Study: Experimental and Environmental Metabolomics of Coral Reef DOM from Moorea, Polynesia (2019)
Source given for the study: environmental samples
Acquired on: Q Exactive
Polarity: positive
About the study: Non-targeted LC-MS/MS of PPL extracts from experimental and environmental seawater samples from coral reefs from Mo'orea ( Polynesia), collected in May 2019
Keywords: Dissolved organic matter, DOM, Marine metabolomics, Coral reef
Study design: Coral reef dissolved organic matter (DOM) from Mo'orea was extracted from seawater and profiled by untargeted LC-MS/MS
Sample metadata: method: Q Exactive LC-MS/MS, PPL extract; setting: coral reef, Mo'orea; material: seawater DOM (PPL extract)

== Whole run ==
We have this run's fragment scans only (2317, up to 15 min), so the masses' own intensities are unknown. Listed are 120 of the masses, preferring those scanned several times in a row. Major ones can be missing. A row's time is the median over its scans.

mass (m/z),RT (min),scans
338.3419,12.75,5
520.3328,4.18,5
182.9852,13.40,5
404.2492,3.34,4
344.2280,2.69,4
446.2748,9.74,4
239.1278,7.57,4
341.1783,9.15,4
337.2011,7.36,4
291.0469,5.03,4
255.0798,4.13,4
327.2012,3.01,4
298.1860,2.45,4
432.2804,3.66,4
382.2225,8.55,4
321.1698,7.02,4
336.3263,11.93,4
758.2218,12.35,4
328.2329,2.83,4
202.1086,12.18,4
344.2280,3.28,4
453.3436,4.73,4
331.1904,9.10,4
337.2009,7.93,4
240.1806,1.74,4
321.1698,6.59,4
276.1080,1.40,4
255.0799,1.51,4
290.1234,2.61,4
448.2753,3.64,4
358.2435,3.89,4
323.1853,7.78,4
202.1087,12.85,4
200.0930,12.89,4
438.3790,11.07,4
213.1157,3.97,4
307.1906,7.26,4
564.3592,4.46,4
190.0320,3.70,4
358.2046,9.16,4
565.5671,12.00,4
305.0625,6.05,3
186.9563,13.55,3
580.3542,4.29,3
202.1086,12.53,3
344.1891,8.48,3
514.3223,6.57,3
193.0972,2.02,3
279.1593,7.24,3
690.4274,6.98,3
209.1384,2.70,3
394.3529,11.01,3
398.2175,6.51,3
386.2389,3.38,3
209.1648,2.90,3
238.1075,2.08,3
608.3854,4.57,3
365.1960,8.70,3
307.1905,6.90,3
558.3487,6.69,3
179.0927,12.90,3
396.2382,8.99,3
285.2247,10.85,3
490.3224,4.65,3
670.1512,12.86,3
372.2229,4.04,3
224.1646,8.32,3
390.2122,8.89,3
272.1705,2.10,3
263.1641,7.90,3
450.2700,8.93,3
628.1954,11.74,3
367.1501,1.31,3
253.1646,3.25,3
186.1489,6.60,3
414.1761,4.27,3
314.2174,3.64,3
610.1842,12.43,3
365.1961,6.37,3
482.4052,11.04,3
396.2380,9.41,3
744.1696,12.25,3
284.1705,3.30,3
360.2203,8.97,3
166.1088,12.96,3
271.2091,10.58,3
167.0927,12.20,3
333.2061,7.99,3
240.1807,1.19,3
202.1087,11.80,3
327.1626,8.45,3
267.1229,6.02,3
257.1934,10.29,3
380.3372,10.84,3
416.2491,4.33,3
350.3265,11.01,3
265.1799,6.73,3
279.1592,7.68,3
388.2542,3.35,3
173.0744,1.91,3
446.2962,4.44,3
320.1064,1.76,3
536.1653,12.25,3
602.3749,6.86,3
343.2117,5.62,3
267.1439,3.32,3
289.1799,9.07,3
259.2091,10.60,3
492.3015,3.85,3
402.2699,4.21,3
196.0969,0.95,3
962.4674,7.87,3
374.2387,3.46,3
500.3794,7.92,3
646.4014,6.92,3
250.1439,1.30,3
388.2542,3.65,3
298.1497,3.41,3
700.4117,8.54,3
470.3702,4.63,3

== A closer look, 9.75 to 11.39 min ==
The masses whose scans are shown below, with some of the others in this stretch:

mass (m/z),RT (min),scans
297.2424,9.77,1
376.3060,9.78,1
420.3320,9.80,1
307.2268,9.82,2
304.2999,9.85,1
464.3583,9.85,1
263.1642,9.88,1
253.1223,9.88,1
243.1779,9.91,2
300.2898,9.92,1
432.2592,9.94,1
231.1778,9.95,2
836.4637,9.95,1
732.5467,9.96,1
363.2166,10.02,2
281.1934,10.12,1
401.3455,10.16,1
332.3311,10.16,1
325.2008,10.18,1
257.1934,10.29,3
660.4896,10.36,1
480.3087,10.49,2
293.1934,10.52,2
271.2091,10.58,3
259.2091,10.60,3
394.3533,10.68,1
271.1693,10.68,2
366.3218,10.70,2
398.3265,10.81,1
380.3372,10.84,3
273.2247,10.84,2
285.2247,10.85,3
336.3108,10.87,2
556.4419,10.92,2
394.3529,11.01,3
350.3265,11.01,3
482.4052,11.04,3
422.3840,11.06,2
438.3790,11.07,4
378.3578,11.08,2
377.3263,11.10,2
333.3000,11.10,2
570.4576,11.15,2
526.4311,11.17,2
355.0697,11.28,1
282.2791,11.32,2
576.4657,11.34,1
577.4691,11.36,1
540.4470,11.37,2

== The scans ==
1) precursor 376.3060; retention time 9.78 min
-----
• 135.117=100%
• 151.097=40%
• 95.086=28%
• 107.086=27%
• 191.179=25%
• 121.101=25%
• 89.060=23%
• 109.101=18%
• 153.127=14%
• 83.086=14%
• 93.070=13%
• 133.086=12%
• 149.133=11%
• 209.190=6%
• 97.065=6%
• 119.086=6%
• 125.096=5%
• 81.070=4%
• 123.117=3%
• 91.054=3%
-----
C20H42NO5+; most likely C20H38O5 as [M+NH4]+. No structure assigned.
Peak assignments:
83.086 C6H11+
93.070 C7H9+
95.086 C7H11+
97.065 C6H9O+
107.086 C8H11+
109.101 C8H13+
119.086 C9H11+
121.101 C9H13+
125.096 C8H13O+
135.117 C10H15+
149.133 C11H17+
151.097 C6H15O4+
153.127 C10H17O+
191.179 C14H23+

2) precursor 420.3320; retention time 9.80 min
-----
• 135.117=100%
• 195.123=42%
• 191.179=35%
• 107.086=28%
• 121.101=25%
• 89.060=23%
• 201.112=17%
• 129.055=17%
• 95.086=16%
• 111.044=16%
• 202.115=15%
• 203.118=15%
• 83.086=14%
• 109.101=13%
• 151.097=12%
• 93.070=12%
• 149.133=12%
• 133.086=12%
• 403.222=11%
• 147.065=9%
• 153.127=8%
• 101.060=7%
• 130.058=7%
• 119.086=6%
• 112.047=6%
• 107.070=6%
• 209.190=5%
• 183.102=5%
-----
C22H46NO6+; most likely C22H42O6 as [M+NH4]+. No structure assigned.
Peak assignments:
83.086 C6H11+
93.070 C7H9+
95.086 C7H11+
101.060 C5H9O2+
107.070 C4H11O3+
107.086 C8H11+
109.101 C8H13+
111.044 C6H7O2+
119.086 C9H11+
121.101 C9H13+
129.055 C6H9O3+
135.117 C10H15+
147.065 C6H11O4+
149.133 C11H17+
151.097 C6H15O4+
153.127 C10H17O+
183.102 C10H15O3+
191.179 C14H23+
195.123 C8H19O5+
201.112 C10H17O4+
209.190 C14H25O+

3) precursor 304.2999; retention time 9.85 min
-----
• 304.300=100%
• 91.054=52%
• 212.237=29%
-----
[M]+ of C21H38N: Benzododecinium, CCCCCCCCCCCC[N+](C)(C)Cc1ccccc1, or an isomer much like it.
Peak assignments:
91.054 C7H7+
212.237 C14H30N+
304.300 C21H38N+ (precursor)

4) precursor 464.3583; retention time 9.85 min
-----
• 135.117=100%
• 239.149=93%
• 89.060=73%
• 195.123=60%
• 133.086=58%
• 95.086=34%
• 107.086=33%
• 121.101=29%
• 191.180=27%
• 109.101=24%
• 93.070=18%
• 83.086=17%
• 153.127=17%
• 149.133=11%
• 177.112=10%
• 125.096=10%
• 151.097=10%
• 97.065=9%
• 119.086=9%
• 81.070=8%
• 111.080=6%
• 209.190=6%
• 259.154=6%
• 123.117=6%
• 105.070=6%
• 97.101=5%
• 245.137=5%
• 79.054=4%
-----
C24H50NO7+; most likely C24H46O7 as [M+NH4]+. No structure assigned.
Peak assignments:
79.054 C6H7+
81.070 C6H9+
83.086 C6H11+
93.070 C7H9+
95.086 C7H11+
97.065 C6H9O+
97.101 C7H13+
105.070 C8H9+
107.086 C8H11+
109.101 C8H13+
111.080 C7H11O+
119.086 C9H11+
121.101 C9H13+
123.117 C9H15+
125.096 C8H13O+
135.117 C10H15+
149.133 C11H17+
151.097 C6H15O4+
153.127 C10H17O+
191.180 C14H23+
195.123 C8H19O5+
209.190 C14H25O+
239.149 C10H23O6+

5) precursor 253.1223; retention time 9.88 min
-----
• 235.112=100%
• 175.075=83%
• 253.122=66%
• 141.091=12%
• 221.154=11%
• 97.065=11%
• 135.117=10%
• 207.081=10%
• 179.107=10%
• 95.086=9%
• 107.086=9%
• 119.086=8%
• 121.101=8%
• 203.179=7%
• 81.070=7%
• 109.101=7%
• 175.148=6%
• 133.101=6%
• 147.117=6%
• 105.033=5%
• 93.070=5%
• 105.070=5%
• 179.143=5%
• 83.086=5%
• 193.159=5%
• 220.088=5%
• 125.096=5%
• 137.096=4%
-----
C17H17O2+; most likely C17H16O2 as [M+H]+. No structure assigned. A better scan would help confirm this.
Peak assignments:
81.070 C6H9+
83.086 C6H11+
93.070 C7H9+
95.086 C7H11+
97.065 C6H9O+
105.033 C7H5O+
105.070 C8H9+
107.086 C8H11+
119.086 C9H11+
121.101 C9H13+
133.101 C10H13+
137.096 C9H13O+
175.075 C11H11O2+
207.081 C15H11O+
235.112 C17H15O+
253.122 C17H17O2+ (precursor)

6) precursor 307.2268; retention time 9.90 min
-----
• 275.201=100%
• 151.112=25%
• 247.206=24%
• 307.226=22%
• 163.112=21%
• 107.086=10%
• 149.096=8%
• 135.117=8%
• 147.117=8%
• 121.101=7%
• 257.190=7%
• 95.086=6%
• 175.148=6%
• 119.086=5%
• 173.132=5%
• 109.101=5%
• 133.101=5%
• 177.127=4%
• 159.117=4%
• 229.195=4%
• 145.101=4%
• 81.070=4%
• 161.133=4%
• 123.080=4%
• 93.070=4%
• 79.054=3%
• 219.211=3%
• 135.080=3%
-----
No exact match. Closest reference: FA 18:2;O3 ([M+H-2H2O]+ 293.2111), shifted by +14.0157 (+CH2). That gives C19H31O3+. Treat the relationship as a lead only.
Peak assignments:
79.054 C6H7+
81.070 C6H9+
93.070 C7H9+
95.086 C7H11+
107.086 C8H11+
109.101 C8H13+
119.086 C9H11+
121.101 C9H13+
123.080 C8H11O+
133.101 C10H13+
135.080 C9H11O+
135.117 C10H15+
145.101 C11H13+
147.117 C11H15+
149.096 C10H13O+
151.112 C10H15O+
159.117 C12H15+
161.133 C12H17+
163.112 C11H15O+
173.132 C13H17+
175.148 C13H19+
177.127 C12H17O+
229.195 C17H25+
247.206 C17H27O+
257.190 C18H25O+
275.201 C18H27O2+
307.226 C19H31O3+ (precursor)

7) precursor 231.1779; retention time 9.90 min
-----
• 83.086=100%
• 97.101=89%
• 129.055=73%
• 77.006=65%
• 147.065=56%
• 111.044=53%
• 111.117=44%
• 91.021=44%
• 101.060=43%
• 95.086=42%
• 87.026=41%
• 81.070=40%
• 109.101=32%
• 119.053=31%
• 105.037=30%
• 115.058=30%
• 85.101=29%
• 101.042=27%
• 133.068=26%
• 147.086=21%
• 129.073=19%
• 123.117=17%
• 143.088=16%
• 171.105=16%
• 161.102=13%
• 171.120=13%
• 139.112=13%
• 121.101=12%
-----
By mass alone: 111.117 C8H15+, 97.101 C7H13+, 85.101 C6H13+, 83.086 C6H11+. No formula scored well. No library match.

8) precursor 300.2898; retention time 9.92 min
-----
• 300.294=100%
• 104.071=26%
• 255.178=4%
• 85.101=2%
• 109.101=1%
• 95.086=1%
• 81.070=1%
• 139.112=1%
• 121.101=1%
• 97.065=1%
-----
Formula candidates: C18H38NO2+, score 0.82. If right, neutral C18H37NO2, [M+H]+. Assuming C18H38NO2+: peaks explained: 104.071 C4H10NO2+, 85.101 C6H13+. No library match.

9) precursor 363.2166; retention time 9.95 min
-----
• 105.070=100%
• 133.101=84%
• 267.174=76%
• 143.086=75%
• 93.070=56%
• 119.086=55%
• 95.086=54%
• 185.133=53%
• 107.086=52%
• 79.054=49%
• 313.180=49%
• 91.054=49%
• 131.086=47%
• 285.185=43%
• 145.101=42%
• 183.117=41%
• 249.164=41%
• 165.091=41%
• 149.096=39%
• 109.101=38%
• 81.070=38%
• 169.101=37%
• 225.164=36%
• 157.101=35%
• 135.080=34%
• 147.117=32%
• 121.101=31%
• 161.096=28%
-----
C21H31O5+; most likely C21H30O5 as [M+H]+. No structure assigned.
Peak assignments:
79.054 C6H7+
81.070 C6H9+
91.054 C7H7+
93.070 C7H9+
95.086 C7H11+
105.070 C8H9+
107.086 C8H11+
109.101 C8H13+
119.086 C9H11+
121.101 C9H13+
131.086 C10H11+
133.101 C10H13+
135.080 C9H11O+
143.086 C11H11+
145.101 C11H13+
147.117 C11H15+
149.096 C10H13O+
157.101 C12H13+
161.096 C11H13O+
165.091 C10H13O2+
169.101 C13H13+
183.117 C14H15+
185.133 C14H17+
225.164 C17H21+
249.164 C19H21+
267.174 C19H23O+
285.185 C19H25O2+
313.180 C20H25O3+

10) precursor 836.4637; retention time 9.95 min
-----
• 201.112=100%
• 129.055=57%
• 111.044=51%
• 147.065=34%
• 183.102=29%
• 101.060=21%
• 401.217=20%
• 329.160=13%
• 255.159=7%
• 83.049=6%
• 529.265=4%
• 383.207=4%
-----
C40H70NO17+; most likely C40H66O17 as [M+NH4]+. No structure assigned.
Peak assignments:
83.049 C5H7O+
101.060 C5H9O2+
111.044 C6H7O2+
129.055 C6H9O3+
147.065 C6H11O4+
183.102 C10H15O3+
201.112 C10H17O4+
255.159 C14H23O4+
329.160 C16H25O7+
401.217 C20H33O8+
Ranked candidates for C40H66O17 [M+NH4]+:
O=C(O)CCCCC(=O)OCCCCOC(=O)CCCCC(=O)OCCCCOC(=O)CCCCC(=O)OCCCCOC(=O)CCCCC(=O)OCCCCO (in silico) 20%
something else 80%

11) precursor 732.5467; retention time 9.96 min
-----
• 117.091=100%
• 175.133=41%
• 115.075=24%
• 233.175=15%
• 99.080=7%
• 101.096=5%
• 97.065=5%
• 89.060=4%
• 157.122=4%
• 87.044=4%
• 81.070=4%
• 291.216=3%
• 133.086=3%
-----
[M+NH4]+ of C36H74O13; best candidate, uncertain: PPG (12), CC(O)COC(C)COC(C)COC(C)COC(C)COC(C)COC(C)COC(C)COC(C)COC(C)COC(C)COC(C)CO.
Peak assignments:
87.044 C4H7O2+
89.060 C4H9O2+
97.065 C6H9O+
99.080 C6H11O+
101.096 C6H13O+
115.075 C6H11O2+
117.091 C6H13O2+
157.122 C9H17O2+
175.133 C9H19O3+
233.175 C12H25O4+
Ranked candidates for C36H74O13 [M+NH4]+:
PPG (12), CC(O)COC(C)COC(C)COC(C)COC(C)COC(C)COC(C)COC(C)COC(C)COC(C)COC(C)COC(C)CO 69%
OCCCOCCCOCCCOCCCOCCCOCCCOCCCOCCCOCCCOCCCOCCCOCCCO 5%
something else 26%

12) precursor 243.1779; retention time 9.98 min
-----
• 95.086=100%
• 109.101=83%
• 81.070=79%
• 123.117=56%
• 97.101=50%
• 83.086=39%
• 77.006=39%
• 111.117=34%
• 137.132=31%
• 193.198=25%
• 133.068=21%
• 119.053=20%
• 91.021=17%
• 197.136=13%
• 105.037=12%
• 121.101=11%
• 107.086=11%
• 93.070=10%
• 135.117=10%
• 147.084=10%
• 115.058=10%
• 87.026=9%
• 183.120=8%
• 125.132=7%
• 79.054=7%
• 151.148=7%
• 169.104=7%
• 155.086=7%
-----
Mass differences fit C2H6O to 197.136. Formula candidates: C14H27OS+, score 0.86. Assuming C14H27OS+: peaks explained: 197.136 C12H21S+, 183.120 C11H19S+, 169.104 C10H17S+, 151.148 C11H19+, 147.084 C7H15OS+, 137.132 C10H17+, 135.117 C10H15+, 133.068 C6H13OS+, 125.132 C9H17+, 123.117 C9H15+, 121.101 C9H13+, 119.053 C5H11OS+, 115.058 C6H11S+, 111.117 C8H15+, 109.101 C8H13+, 107.086 C8H11+, 105.037 C4H9OS+, 97.101 C7H13+, 95.086 C7H11+, 93.070 C7H9+, 91.021 C3H7OS+, 87.026 C4H7S+, 83.086 C6H11+, 81.070 C6H9+, 79.054 C6H7+, 77.006 C2H5OS+. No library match.

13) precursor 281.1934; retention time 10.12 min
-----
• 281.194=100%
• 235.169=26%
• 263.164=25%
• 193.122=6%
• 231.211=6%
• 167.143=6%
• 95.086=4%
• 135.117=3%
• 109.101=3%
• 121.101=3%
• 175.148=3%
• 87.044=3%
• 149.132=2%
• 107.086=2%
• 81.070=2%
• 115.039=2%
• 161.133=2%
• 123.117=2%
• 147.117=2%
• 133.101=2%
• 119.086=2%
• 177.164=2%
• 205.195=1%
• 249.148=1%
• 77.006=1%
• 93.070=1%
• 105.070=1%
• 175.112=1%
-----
By mass alone: 167.143 C11H19O+, 161.133 C12H17+, 149.132 C11H17+, 147.117 C11H15+, 135.117 C10H15+, 133.101 C10H13+, 123.117 C9H15+, 121.101 C9H13+, 119.086 C9H11+, 109.101 C8H13+, 107.086 C8H11+, 95.086 C7H11+, 81.070 C6H9+. No formula scored well. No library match.

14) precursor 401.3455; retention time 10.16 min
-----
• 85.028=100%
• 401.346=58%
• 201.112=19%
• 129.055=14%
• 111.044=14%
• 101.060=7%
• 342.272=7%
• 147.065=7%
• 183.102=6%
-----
Ion formula probably C23H46NO4+. The selected precursor is its M+1 isotope peak.

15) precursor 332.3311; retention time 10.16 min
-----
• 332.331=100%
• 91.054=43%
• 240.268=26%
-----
Tentatively Benzyl-dimethyl-tetradecylammonium, CCCCCCCCCCCCCC[N+](C)(C)Cc1ccccc1 or a related isomer (C23H42N, [M]+).
Peak assignments:
91.054 C7H7+
240.268 C16H34N+
332.331 C23H42N+ (precursor)

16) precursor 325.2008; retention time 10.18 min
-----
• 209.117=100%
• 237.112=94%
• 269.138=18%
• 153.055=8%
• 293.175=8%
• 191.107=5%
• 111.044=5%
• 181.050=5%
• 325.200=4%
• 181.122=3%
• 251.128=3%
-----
C18H29O5+; most likely C18H28O5 as [M+H]+. No structure assigned.
Peak assignments:
111.044 C6H7O2+
153.055 C8H9O3+
181.050 C9H9O4+
191.107 C12H15O2+
209.117 C12H17O3+
237.112 C13H17O4+
269.138 C14H21O5+
293.175 C17H25O4+
325.200 C18H29O5+ (precursor)

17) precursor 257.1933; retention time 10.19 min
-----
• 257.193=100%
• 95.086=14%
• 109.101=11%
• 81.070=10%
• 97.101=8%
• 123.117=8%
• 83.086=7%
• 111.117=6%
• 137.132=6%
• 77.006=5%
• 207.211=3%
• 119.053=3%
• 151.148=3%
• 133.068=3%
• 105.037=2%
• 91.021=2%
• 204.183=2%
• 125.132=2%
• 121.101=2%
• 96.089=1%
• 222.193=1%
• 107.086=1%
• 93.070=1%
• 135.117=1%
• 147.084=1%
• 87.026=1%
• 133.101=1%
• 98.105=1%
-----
C15H29OS+; most likely C15H28OS as [M+H]+. No structure assigned.
Peak assignments:
77.006 C2H5OS+
81.070 C6H9+
83.086 C6H11+
87.026 C4H7S+
91.021 C3H7OS+
93.070 C7H9+
95.086 C7H11+
97.101 C7H13+
105.037 C4H9OS+
107.086 C8H11+
109.101 C8H13+
111.117 C8H15+
119.053 C5H11OS+
121.101 C9H13+
123.117 C9H15+
125.132 C9H17+
133.068 C6H13OS+
133.101 C10H13+
135.117 C10H15+
137.132 C10H17+
147.084 C7H15OS+
151.148 C11H19+
207.211 C15H27+
257.193 C15H29OS+ (precursor)

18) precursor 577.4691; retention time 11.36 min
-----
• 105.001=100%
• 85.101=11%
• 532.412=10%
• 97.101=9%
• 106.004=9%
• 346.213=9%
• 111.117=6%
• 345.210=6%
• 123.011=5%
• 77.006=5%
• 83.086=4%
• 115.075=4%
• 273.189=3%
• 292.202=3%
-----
Ion formula probably C32H66NO5S+. The selected precursor is its M+1 isotope peak.

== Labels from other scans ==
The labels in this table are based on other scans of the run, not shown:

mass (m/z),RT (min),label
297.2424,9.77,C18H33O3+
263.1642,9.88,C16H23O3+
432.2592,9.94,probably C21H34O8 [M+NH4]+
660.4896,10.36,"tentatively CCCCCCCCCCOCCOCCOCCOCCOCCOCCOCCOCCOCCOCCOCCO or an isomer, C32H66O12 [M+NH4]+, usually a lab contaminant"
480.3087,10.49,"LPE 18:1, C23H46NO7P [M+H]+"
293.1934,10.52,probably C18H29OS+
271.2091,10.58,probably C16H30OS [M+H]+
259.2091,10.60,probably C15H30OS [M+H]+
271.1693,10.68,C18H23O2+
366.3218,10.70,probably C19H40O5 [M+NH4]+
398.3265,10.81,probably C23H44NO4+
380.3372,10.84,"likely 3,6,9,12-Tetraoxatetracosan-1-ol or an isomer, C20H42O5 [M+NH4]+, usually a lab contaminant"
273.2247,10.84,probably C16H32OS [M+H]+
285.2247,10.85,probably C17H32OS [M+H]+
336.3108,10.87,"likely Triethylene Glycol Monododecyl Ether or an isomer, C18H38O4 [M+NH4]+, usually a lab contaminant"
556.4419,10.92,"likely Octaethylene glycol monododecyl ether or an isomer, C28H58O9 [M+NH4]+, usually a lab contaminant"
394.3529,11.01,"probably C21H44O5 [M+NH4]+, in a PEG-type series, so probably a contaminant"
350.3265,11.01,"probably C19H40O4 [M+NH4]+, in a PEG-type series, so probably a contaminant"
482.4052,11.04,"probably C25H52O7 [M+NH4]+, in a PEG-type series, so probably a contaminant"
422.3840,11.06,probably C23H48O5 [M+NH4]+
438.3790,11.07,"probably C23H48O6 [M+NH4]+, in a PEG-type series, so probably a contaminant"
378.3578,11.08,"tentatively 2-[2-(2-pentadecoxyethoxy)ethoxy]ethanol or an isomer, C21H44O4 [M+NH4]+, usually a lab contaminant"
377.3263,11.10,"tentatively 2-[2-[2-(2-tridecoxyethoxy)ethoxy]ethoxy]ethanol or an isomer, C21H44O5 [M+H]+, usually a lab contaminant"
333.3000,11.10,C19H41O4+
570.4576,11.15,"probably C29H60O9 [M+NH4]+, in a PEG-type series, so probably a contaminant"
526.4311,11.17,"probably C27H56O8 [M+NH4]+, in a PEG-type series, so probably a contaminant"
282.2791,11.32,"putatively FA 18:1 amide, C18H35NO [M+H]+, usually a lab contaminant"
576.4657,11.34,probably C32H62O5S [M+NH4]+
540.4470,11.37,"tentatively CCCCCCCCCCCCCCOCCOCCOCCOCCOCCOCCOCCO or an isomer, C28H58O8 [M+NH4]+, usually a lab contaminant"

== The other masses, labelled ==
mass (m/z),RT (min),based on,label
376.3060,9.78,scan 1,"probably C20H38O5 [M+NH4]+, in a PEG-type series, so probably a contaminant"
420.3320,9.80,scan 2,"probably C22H42O6 [M+NH4]+, in a PEG-type series, so probably a contaminant"
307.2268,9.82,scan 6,C19H31O3+
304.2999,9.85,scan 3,"Benzododecinium or an isomer, C21H38N [M]+, usually a lab contaminant"
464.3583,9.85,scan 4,"probably C24H46O7 [M+NH4]+, in a PEG-type series, so probably a contaminant"
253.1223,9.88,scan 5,probably C17H16O2 [M+H]+
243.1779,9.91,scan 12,unassigned
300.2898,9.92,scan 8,unassigned
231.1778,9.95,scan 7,unassigned
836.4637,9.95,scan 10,probably C40H66O17 [M+NH4]+
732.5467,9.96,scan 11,"tentatively PPG (12), C36H74O13 [M+NH4]+, usually a lab contaminant"
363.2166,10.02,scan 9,probably C21H30O5 [M+H]+
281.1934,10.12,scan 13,unassigned
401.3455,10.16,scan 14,perhaps an isotope peak of C23H46NO4+
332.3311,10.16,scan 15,"tentatively Benzyl-dimethyl-tetradecylammonium or an isomer, C23H42N [M]+, usually a lab contaminant"
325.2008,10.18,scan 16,probably C18H28O5 [M+H]+
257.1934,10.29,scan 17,probably C15H28OS [M+H]+
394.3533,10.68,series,"likely a PEG-type polymer or detergent, one of a series 44.026 Da apart in neutral mass"
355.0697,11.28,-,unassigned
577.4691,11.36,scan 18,perhaps an isotope peak of C32H66NO5S+